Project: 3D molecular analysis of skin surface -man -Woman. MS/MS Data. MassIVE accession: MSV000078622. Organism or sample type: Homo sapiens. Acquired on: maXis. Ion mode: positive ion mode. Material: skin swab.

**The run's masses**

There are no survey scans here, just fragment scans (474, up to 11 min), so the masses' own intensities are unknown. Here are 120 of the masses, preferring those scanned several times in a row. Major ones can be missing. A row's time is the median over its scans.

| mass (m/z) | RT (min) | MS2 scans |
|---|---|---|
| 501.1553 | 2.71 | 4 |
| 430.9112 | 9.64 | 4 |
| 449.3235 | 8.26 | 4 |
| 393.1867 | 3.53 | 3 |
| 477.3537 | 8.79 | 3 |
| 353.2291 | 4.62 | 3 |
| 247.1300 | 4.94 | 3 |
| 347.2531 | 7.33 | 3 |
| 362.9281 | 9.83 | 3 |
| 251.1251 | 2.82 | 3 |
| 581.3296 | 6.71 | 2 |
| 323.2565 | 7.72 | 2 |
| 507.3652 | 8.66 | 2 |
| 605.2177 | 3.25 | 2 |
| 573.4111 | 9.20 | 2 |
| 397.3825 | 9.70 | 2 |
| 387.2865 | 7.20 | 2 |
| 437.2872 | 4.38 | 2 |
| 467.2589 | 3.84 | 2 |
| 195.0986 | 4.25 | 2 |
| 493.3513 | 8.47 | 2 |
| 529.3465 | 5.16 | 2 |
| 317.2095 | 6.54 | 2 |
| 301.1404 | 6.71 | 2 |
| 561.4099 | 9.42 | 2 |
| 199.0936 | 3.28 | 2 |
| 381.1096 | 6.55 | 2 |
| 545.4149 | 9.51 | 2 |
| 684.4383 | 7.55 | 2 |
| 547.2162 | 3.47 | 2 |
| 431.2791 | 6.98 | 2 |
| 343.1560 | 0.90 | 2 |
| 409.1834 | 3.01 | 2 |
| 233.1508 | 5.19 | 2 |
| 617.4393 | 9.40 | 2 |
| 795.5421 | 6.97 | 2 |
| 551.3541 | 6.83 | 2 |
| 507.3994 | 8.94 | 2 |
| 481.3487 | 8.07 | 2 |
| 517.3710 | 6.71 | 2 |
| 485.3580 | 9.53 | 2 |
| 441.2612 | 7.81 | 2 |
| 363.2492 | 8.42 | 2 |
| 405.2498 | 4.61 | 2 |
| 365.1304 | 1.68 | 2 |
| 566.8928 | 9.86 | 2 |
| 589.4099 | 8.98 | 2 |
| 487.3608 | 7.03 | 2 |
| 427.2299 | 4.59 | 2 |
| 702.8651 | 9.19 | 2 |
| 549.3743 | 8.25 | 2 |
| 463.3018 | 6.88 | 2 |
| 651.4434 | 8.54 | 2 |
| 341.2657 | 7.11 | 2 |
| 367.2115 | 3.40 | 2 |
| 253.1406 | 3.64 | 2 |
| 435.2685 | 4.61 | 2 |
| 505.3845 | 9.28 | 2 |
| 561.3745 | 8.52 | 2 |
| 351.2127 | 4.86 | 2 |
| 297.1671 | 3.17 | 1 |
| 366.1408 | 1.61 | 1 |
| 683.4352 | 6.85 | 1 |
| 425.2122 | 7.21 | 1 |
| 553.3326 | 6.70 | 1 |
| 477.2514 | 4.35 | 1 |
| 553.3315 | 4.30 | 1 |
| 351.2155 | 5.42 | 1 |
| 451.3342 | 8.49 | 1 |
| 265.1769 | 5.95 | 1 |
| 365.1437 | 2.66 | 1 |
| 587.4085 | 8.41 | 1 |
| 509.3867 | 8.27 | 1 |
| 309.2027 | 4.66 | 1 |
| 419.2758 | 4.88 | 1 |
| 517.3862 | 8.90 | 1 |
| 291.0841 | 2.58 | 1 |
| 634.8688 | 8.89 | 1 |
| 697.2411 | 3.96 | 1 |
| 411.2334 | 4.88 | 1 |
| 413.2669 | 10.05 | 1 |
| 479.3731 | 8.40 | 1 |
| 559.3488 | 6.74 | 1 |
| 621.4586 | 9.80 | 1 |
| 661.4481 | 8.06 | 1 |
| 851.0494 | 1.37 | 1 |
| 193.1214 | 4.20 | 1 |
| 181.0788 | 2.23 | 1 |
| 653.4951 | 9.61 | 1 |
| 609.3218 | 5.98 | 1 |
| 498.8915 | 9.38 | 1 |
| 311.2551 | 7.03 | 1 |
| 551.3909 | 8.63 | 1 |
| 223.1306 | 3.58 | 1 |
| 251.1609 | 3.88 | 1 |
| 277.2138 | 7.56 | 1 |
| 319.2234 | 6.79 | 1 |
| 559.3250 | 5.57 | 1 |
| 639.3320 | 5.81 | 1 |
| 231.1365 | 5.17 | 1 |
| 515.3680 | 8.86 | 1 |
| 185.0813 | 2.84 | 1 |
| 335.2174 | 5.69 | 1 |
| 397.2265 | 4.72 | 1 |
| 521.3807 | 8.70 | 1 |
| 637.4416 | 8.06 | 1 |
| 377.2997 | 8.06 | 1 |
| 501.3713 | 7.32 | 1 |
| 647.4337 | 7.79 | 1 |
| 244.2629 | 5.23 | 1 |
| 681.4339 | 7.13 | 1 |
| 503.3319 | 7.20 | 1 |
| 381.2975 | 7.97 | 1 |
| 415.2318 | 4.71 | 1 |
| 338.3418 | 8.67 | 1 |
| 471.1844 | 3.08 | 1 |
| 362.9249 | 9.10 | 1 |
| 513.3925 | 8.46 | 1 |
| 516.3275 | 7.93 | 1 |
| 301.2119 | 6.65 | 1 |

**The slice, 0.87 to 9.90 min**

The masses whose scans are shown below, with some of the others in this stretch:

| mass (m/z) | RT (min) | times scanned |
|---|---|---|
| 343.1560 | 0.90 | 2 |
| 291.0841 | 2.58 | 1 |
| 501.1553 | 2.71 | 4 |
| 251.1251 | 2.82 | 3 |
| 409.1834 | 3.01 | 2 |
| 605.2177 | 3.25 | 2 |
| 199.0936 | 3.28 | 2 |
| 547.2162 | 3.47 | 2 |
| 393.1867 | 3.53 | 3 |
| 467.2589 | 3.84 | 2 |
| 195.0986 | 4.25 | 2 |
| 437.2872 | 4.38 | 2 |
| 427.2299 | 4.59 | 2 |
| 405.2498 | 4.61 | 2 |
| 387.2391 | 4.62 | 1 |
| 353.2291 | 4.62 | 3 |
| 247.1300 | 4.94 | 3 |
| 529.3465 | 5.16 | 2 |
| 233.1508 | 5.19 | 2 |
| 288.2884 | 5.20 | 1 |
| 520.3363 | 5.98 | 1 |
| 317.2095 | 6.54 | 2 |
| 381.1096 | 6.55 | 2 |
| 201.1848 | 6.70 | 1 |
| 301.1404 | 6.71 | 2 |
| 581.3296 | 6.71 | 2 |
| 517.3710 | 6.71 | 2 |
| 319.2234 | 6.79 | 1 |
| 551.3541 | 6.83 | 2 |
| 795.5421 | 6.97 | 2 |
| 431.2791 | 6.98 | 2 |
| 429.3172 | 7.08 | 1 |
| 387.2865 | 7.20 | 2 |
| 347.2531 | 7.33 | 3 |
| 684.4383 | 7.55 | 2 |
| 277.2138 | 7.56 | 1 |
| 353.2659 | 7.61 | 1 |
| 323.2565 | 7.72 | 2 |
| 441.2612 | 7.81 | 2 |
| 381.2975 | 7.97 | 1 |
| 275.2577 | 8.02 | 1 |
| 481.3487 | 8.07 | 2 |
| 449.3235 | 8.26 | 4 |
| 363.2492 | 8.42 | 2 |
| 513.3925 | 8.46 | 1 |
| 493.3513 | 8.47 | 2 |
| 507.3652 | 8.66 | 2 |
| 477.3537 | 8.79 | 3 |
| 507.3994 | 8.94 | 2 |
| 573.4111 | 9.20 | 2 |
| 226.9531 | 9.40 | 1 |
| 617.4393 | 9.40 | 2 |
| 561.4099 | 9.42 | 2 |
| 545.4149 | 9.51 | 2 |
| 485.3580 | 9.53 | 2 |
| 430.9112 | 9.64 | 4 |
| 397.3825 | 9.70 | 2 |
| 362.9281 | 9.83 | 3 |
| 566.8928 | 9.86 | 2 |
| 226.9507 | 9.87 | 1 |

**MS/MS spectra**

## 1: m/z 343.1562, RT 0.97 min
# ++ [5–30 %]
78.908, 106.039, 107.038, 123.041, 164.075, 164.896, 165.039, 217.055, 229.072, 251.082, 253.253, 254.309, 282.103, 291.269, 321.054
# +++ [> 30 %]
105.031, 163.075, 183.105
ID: [M+H]+ of C20H22O5; best candidate, uncertain: Di(propylene glycol) dibenzoate, CC(COCC(C)OC(=O)c1ccccc1)OC(=O)c1ccccc1. Much of the strong signal is not assigned to this ion.

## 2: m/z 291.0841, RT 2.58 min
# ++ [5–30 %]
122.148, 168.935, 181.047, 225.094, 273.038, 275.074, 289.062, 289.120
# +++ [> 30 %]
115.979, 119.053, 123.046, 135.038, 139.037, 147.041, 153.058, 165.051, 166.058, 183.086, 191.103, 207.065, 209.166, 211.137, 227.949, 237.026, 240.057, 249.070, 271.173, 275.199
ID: Ion formula probably C15H15O6+. A better scan would help confirm this. Much of the strong signal is not assigned to this ion.

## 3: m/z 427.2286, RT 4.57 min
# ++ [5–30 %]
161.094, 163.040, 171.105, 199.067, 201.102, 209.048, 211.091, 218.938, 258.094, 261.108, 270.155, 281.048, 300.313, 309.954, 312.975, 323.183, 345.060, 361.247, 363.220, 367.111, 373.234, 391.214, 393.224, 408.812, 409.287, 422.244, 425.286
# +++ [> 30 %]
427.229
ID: The ion is C20H36NaO8+. This ion alone may not settle the call.

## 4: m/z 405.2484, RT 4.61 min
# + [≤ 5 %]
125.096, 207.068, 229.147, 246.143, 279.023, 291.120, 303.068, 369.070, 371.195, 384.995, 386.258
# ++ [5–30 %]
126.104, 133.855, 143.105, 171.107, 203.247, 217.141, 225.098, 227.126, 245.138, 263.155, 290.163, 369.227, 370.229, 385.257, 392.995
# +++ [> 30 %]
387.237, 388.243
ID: Ion formula probably C20H37O8+.
Fragment ions:
125.096: C8H13O+
217.141: C11H21O4+
225.098: C8H17O7+
227.126: C12H19O4+
245.138: C12H21O5+
369.227: C20H33O6+ loss of 2 H2O
387.237: C20H35O7+ loss of H2O

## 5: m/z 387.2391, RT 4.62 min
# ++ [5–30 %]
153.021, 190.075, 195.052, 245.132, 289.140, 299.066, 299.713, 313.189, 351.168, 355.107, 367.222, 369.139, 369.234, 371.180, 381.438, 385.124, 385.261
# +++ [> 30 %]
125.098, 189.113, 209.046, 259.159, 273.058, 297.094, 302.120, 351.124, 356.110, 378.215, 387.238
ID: The ion is C20H35O7+. This ion alone may not settle the call. Much of the strong signal is not assigned to this ion.

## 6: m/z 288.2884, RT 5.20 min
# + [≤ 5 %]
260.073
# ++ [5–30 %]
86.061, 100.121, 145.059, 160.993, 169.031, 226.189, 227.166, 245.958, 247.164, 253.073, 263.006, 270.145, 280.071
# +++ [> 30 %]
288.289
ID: Ion formula probably C17H38NO2+. A better scan would help confirm this.

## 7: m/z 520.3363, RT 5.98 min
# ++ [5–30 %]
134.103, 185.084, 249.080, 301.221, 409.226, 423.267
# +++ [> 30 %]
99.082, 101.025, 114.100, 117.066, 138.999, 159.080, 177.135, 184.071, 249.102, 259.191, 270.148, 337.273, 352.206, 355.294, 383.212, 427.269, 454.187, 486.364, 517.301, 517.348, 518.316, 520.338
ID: Ion formula probably C26H51NO7P+. A better scan would help confirm this.

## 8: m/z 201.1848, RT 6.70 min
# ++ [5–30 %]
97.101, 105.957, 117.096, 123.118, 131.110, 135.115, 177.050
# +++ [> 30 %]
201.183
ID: Ion formula probably C12H25O2+.

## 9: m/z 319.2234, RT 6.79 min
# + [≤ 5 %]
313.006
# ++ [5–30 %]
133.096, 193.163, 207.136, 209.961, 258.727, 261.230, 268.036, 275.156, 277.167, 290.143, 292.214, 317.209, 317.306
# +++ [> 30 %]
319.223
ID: Ion formula probably C18H32NaO3+. This ion alone may not settle the call.

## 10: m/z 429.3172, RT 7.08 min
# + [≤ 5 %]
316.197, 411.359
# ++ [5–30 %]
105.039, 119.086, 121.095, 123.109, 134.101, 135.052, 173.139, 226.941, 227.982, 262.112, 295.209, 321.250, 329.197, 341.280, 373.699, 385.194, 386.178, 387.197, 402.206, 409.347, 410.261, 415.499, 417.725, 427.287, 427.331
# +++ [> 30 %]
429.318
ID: Ion formula probably C22H46NaO6+. This ion alone may not settle the call.

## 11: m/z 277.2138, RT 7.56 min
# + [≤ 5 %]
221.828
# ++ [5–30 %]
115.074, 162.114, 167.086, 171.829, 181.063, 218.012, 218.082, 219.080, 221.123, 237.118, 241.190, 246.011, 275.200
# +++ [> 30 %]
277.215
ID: Ion formula probably C16H30NaO2+. This ion alone may not settle the call. Much of the strong signal is not assigned to this ion.

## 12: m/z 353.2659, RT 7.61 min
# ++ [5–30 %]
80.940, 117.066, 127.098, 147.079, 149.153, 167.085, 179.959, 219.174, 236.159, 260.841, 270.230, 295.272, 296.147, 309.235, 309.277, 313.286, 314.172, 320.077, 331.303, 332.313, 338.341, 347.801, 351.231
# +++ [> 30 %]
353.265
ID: Ion formula probably C19H38NaO4+. This ion alone may not settle the call. Much of the strong signal is not assigned to this ion.

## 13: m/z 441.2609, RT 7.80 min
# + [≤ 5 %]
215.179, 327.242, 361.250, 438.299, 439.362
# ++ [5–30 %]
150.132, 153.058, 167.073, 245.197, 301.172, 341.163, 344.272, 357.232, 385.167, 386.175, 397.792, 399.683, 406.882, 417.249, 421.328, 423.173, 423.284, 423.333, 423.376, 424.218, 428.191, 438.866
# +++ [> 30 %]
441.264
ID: Ion formula probably C22H42KO6+. This ion alone may not settle the call.

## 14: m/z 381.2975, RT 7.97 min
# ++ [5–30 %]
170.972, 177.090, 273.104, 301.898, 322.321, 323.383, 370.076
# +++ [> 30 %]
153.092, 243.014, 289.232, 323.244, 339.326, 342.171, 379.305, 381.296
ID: Ion formula probably C21H42NaO4+. This ion alone may not settle the call. Much of the strong signal is not assigned to this ion.

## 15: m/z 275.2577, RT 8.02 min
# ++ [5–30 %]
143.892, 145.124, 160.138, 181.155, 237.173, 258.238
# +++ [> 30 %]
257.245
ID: The ion is C16H35O3+. A better scan would help confirm this.

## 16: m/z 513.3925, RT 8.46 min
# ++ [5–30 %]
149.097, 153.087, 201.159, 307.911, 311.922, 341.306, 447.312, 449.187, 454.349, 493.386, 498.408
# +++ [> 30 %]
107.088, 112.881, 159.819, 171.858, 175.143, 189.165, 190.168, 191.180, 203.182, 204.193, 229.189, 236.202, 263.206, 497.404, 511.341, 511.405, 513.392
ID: Ion formula probably C33H53O4+. Much of the strong signal is not assigned to this ion.

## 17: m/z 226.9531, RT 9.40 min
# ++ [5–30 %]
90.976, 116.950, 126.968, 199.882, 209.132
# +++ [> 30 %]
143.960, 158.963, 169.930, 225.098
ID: Likely salt cluster ion.

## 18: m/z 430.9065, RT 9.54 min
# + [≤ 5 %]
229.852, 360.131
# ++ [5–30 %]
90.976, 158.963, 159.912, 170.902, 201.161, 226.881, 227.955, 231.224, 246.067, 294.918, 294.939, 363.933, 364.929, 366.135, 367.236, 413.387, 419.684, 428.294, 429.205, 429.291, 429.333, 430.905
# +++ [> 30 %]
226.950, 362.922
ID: Likely inorganic or metal-containing ion.

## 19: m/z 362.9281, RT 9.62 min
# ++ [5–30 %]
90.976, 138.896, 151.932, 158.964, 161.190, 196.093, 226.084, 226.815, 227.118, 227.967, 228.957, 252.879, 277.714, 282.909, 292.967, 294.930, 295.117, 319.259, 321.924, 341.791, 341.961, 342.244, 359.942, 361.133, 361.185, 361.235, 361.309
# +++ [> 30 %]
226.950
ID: Likely salt cluster ion.

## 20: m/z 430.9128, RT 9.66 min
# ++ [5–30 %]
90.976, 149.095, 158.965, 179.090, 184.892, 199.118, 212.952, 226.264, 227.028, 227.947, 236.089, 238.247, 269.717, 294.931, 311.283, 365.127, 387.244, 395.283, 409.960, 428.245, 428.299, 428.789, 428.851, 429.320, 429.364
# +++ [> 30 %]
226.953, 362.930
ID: Likely salt cluster ion. A better scan would help confirm this.

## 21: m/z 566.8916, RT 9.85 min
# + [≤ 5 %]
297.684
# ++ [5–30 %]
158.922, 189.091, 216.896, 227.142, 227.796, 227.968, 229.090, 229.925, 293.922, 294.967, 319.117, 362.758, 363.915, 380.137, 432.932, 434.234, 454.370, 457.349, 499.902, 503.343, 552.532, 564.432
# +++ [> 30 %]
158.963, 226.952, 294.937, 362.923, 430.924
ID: Likely salt cluster ion.

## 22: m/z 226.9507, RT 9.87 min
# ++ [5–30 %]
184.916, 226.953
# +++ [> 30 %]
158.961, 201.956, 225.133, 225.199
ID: Likely salt cluster ion.

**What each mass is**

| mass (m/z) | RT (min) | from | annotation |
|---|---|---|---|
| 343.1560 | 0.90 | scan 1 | tentatively Di(propylene glycol) dibenzoate, C20H22O5 [M+H]+ (the spectrum may be mixed), usually a lab contaminant |
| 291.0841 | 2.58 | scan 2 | tentatively C15H15O6+ (the spectrum may be mixed) |
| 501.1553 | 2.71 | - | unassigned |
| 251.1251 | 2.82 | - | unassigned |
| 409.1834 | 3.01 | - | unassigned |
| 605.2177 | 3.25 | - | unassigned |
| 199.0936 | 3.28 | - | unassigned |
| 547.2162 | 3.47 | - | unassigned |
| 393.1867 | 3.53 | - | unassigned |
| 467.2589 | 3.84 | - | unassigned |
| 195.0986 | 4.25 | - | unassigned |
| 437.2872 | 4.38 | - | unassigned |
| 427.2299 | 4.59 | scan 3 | probably C20H36NaO8+ |
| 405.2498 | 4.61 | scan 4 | tentatively C20H37O8+ |
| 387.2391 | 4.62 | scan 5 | probably C20H35O7+ (the spectrum may be mixed) |
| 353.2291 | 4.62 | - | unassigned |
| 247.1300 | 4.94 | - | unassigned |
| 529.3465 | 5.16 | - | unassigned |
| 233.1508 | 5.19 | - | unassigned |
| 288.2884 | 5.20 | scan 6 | tentatively C17H38NO2+ |
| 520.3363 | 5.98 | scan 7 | tentatively C26H51NO7P+ |
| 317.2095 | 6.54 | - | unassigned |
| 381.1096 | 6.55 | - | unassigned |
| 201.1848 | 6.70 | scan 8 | tentatively C12H25O2+ |
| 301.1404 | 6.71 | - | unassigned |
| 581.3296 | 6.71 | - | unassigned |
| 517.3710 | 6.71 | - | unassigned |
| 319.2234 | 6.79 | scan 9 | tentatively C18H32NaO3+ |
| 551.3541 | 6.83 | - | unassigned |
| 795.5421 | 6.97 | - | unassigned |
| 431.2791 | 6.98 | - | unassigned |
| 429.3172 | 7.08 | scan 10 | tentatively C22H46NaO6+ |
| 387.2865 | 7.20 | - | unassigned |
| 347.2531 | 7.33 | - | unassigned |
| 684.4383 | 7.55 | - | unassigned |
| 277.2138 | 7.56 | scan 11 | tentatively C16H30NaO2+ (the spectrum may be mixed) |
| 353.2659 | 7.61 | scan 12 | tentatively C19H38NaO4+ (the spectrum may be mixed) |
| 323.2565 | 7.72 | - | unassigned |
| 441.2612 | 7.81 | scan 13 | tentatively C22H42KO6+ |
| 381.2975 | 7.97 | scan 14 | tentatively C21H42NaO4+ (the spectrum may be mixed) |
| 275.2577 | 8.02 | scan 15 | probably C16H35O3+ |
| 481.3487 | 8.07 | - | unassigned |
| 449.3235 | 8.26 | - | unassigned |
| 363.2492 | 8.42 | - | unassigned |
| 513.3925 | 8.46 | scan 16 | tentatively C33H53O4+ (the spectrum may be mixed) |
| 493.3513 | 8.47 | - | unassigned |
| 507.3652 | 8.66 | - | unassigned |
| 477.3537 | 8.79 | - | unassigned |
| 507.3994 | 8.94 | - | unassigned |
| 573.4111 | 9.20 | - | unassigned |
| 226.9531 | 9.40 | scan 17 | probably a salt cluster ion |
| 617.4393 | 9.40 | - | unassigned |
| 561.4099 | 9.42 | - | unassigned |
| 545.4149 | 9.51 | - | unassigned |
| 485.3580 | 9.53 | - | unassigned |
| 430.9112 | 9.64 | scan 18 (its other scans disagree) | probably an inorganic or metal-containing ion |
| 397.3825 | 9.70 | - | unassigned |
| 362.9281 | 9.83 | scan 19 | probably a salt cluster ion |
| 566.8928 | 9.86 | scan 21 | probably a salt cluster ion |
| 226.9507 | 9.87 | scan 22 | probably a salt cluster ion |